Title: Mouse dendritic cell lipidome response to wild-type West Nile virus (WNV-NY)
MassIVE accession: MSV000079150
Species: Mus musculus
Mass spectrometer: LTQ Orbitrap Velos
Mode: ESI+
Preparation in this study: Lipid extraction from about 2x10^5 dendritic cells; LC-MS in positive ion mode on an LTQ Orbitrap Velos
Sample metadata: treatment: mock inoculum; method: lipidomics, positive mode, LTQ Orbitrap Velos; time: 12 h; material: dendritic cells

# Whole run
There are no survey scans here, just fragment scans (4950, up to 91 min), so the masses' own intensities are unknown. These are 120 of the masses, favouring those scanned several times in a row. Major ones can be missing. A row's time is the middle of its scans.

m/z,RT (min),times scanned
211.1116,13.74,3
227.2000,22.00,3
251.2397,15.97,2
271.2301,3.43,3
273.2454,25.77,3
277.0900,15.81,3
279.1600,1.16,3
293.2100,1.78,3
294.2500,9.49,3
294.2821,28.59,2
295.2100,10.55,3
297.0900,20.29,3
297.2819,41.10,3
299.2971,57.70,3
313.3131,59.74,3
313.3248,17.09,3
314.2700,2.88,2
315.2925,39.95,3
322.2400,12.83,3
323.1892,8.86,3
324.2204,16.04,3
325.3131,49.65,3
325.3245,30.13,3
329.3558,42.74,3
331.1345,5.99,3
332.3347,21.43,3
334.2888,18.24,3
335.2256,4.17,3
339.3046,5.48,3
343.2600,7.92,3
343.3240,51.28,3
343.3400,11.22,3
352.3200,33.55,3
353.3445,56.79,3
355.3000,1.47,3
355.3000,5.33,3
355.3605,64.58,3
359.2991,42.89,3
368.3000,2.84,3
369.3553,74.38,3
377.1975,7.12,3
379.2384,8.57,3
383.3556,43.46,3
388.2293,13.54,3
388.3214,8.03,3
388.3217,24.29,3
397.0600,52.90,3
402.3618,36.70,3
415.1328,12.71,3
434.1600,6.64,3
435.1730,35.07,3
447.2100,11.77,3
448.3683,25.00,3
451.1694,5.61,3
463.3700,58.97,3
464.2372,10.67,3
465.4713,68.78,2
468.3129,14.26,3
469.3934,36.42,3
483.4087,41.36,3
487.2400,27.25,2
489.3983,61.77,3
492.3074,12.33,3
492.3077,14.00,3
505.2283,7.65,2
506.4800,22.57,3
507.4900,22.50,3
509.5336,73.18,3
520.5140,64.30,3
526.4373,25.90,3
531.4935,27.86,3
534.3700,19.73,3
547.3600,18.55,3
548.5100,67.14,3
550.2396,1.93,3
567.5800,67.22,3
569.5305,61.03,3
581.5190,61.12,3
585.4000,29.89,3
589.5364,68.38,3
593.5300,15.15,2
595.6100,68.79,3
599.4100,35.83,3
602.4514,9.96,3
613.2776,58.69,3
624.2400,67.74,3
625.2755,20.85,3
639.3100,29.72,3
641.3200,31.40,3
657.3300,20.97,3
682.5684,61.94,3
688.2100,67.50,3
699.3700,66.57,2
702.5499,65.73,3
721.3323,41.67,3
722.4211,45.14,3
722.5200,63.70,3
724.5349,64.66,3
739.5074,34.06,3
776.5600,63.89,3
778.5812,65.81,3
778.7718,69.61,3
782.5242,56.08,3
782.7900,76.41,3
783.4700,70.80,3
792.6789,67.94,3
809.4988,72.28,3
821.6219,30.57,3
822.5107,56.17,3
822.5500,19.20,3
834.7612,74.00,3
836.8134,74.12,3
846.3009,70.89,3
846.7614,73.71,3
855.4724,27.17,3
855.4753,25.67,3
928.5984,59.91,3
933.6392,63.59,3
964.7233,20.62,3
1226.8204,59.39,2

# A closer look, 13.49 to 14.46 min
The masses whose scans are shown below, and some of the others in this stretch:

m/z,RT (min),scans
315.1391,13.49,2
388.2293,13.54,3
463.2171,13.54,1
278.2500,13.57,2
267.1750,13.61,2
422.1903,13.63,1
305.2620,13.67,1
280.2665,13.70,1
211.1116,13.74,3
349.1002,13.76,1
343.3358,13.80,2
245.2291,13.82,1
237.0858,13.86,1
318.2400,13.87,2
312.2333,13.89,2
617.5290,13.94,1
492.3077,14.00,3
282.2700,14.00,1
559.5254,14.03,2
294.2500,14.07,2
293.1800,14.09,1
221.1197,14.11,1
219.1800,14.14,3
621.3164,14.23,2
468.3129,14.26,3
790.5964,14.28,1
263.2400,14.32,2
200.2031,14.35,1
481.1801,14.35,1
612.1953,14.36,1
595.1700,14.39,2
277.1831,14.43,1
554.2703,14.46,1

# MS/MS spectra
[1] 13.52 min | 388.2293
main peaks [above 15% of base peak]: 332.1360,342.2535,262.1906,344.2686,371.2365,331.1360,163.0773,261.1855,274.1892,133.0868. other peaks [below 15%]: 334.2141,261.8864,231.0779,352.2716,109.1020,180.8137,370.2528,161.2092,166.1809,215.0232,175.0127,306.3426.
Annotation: Small ions: 133.0868 C6H13O3+, 109.1020 C8H13+. Commonly read as 133.0868 (polyethylene glycol unit), though other structures fit.

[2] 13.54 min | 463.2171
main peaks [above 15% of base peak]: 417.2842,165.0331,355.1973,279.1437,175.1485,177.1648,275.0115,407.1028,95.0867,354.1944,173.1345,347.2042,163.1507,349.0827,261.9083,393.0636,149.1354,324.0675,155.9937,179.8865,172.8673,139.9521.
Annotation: Small ions: 173.1345 C13H17+, 95.0867 C7H11+.

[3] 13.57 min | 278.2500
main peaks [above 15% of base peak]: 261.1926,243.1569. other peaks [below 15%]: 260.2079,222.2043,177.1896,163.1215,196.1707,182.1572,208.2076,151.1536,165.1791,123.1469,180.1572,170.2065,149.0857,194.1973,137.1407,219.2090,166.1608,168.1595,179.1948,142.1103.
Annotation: Best ion formula, uncertain: C18H32NO+. A better scan would help confirm this. Some main peaks are unassigned, so the spectrum may be mixed.

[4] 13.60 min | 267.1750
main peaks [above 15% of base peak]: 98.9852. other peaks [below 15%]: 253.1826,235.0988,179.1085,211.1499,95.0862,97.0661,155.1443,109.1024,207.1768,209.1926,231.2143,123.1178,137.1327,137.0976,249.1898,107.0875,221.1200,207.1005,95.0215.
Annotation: C12H28O4P+; most likely C12H27O4P as [M+H]+. No structure assigned. Estimated probability 0.87. Likely class: Organic phosphoric acids and derivatives.
Chance of each structure for C12H27O4P [M+H]+:
Tributyl phosphate, CCCCOP(=O)(OCCCC)OCCCC, p=0.17
Triisobutyl phosphate, CC(C)COP(=O)(OCC(C)C)OCC(C)C, p=0.03
other, p=0.80
Fragment ions:
95.0862 C7H11+
97.0661 C6H9O+
98.9852 H4O4P+
155.1443 C10H19O+

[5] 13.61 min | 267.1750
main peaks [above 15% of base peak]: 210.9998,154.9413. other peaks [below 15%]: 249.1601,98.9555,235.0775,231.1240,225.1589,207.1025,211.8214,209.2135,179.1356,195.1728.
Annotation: Best ion formula, uncertain: C12H28O4P+. A better scan would help confirm this. Some main peaks are unassigned, so the spectrum may be mixed.

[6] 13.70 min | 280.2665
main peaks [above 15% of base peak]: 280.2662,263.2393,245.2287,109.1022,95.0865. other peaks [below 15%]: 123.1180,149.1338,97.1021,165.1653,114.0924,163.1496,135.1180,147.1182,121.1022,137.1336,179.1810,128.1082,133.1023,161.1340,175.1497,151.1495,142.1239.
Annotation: A weak lead: FA 18:2 amide, C18H33NO, [M+H]+. Estimated probability 0.69.
Fragment ions:
95.0865 C7H11+
97.1021 C7H13+
109.1022 C8H13+
114.0924 C6H12NO+
121.1022 C9H13+
123.1180 C9H15+
128.1082 C7H14NO+
133.1023 C10H13+
135.1180 C10H15+
137.1336 C10H17+
142.1239 C8H16NO+
147.1182 C11H15+
149.1338 C11H17+
151.1495 C11H19+
163.1496 C12H19+
165.1653 C12H21+
179.1810 C13H23+
245.2287 C18H29+ (loss of H2O + NH3)
263.2393 C18H31O+ (loss of NH3)
280.2662 precursor

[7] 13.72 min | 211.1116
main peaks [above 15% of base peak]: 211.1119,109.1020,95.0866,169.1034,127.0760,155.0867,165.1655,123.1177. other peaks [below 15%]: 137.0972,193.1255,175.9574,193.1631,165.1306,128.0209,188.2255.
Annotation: Small ions: 169.1034 C13H13+, 155.0867 C12H11+, 137.0972 C9H13O+, 123.1177 C9H15+, 109.1020 C8H13+, 95.0866 C7H11+.

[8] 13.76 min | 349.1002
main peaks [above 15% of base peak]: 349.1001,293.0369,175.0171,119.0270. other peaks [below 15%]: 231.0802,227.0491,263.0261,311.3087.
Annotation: Mass differences fit C4H8 to 293.0369. Ranked ion formulas (unconfirmed): C14H23O6P2+ 0.19.

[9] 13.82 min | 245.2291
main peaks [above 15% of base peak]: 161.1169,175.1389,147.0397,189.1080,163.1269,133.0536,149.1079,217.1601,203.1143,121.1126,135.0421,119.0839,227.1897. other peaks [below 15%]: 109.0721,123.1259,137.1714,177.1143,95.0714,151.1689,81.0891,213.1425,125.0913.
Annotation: Best ion formula, uncertain: C18H29+. A better scan would help confirm this. Some main peaks are unassigned, so the spectrum may be mixed.

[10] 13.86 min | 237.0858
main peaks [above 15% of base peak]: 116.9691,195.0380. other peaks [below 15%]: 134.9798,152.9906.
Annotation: Reads as calcium adduct ion (CaC8H21O3S+). Estimated probability 0.93.

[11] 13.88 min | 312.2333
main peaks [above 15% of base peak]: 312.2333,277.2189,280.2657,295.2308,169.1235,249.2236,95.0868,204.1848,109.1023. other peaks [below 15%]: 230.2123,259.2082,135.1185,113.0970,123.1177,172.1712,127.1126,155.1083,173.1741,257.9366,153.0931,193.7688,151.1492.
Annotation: Small ions: 172.1712 C10H22NO+, 151.1492 C11H19+, 135.1185 C10H15+, 123.1177 C9H15+, 113.0970 C7H13O+, 109.1023 C8H13+, 95.0868 C7H11+.

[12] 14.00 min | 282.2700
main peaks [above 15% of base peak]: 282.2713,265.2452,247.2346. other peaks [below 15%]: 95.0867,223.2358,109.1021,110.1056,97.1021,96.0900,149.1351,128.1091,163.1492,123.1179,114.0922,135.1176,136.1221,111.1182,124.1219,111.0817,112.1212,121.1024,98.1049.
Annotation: Unknown.

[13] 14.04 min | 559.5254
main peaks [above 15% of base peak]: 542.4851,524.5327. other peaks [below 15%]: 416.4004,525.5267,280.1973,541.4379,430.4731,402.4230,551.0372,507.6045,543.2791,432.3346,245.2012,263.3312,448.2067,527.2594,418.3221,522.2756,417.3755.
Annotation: Best ion formula, uncertain: C36H67N2O2+. A better scan would help confirm this.

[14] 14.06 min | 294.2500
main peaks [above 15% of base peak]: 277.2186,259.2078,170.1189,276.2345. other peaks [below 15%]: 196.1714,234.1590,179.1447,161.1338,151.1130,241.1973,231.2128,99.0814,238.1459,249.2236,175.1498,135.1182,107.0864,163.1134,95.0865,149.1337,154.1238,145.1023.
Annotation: Unassigned.

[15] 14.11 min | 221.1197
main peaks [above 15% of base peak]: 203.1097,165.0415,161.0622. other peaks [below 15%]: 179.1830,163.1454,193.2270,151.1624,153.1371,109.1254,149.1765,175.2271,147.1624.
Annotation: Best ion formula, uncertain: C13H17O3+. May be an in-source fragment.

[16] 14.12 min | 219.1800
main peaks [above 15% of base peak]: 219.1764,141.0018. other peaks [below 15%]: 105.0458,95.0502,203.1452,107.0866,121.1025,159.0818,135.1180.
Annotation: No annotation.

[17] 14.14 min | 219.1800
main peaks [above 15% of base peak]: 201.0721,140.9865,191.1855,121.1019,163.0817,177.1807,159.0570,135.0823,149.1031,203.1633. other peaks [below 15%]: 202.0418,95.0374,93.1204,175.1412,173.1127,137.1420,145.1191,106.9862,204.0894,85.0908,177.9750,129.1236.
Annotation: Mass differences fit CO to 191.1855.

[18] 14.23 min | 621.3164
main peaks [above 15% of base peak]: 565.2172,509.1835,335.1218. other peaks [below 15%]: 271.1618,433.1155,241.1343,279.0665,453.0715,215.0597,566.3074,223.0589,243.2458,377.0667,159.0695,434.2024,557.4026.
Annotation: The ion is C33H51O7P2+. A better scan would help confirm this. Some main peaks are unassigned, so the spectrum may be mixed.

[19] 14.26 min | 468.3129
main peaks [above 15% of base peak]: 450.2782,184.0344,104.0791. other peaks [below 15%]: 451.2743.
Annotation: Best ion formula, uncertain: C22H47NO7P+. Estimated probability 0.76. Likely class: Glycerophospholipids.

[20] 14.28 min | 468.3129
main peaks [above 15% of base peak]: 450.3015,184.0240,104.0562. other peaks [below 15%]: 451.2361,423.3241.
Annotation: The ion is C22H47NO7P+. Estimated probability 0.98. Likely class: Glycerophospholipids. A better scan would help confirm this.
Fragment ions:
450.3015 C22H45NO6P+ (loss of H2O)

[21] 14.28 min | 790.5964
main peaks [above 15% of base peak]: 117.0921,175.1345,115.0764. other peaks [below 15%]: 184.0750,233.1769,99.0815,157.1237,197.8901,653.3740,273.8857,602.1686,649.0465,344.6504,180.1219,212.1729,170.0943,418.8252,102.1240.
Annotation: Tentatively CC(O)COC(C)COC(C)COC(C)COC(C)COC(C)COC(C)COC(C)COC(C)COC(C)COC(C)COC(C)COC(C)CO (C39H80O14, [M+NH4]+). Estimated probability 0.60. Likely class: Organooxygen compounds.
Chance of each structure for C39H80O14 [M+NH4]+:
CC(O)COC(C)COC(C)COC(C)COC(C)COC(C)COC(C)COC(C)COC(C)COC(C)COC(C)COC(C)COC(C)CO, p=0.60
other, p=0.40
Fragment ions:
99.0815 C6H11O+
115.0764 C6H11O2+
117.0921 C6H13O2+
175.1345 C9H19O3+
233.1769 C12H25O4+

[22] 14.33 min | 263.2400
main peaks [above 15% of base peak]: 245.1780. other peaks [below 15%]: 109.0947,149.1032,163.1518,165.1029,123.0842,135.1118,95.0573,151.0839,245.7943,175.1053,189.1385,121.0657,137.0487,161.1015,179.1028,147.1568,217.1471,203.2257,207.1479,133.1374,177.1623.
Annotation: The ion is C18H31O+. A better scan would help confirm this. Some main peaks are unassigned, so the spectrum may be mixed.

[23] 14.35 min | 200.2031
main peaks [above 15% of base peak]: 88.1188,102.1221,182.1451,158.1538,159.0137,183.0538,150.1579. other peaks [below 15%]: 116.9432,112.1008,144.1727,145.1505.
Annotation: Best ion formula, uncertain: C12H26NO+. A better scan would help confirm this. Some main peaks are unassigned, so the spectrum may be mixed.

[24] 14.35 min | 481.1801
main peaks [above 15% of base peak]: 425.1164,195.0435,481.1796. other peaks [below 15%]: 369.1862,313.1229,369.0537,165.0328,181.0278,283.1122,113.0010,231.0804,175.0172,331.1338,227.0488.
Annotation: Mass differences fit C4H8 to 425.1164. Ranked ion formulas (unconfirmed): C20H35O9P2+ 0.37; C25H31NaO6P+ 0.12.

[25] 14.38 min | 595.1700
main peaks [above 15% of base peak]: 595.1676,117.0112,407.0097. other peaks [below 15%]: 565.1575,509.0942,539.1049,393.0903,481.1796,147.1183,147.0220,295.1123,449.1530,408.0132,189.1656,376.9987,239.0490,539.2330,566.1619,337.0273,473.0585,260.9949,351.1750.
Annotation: Mass differences fit CH2O to 565.1575. Small ions: 147.1183 C11H15+. Ranked ion formulas (unconfirmed): C20H36O18P+ 0.11.

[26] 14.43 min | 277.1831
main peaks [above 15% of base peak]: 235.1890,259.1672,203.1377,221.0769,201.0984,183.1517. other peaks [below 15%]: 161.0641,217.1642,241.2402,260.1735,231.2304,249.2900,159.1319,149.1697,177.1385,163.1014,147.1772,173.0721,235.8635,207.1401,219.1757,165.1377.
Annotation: Best ion formula, uncertain: C17H25O3+. A better scan would help confirm this. Some main peaks are unassigned, so the spectrum may be mixed.

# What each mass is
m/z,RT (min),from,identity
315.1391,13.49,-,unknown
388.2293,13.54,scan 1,unknown
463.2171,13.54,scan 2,unknown
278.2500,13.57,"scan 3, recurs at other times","tentatively C18H32NO+ (the spectrum may be mixed) (perhaps background, or a peak's tail)"
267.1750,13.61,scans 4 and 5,probably C12H27O4P [M+H]+
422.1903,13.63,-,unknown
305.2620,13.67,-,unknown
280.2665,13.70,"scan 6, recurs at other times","tentatively FA 18:2 amide, C18H33NO [M+H]+ (perhaps background, or a peak's tail)"
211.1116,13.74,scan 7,unknown
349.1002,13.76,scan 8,unknown
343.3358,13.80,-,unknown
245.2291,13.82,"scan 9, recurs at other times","tentatively C18H29+ (the spectrum may be mixed) (perhaps background, or a peak's tail)"
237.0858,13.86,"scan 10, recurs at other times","probably a calcium adduct ion (perhaps background, or a peak's tail)"
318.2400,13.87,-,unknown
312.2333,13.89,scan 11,unknown
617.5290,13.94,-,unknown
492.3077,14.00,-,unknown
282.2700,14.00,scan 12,unknown
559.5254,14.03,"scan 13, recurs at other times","tentatively C36H67N2O2+ (perhaps background, or a peak's tail)"
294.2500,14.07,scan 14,unknown
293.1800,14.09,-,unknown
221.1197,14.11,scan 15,tentatively C13H17O3+
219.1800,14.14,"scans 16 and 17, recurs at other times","unknown (perhaps background, or a peak's tail)"
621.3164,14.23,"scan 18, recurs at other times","probably C33H51O7P2+ (the spectrum may be mixed) (perhaps background, or a peak's tail)"
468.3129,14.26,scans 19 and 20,tentatively C22H47NO7P+
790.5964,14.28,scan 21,"tentatively CC(O)COC(C)COC(C)COC(C)COC(C)COC(C)COC(C)COC(C)COC(C)COC(C)COC(C)COC(C)COC(C)CO, C39H80O14 [M+NH4]+, usually a lab contaminant"
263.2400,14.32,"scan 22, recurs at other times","probably C18H31O+ (the spectrum may be mixed) (perhaps background, or a peak's tail)"
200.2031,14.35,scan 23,tentatively C12H26NO+ (the spectrum may be mixed)
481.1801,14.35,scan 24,unknown
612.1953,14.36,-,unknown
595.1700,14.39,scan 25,unknown
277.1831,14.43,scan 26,tentatively C17H25O3+ (the spectrum may be mixed)
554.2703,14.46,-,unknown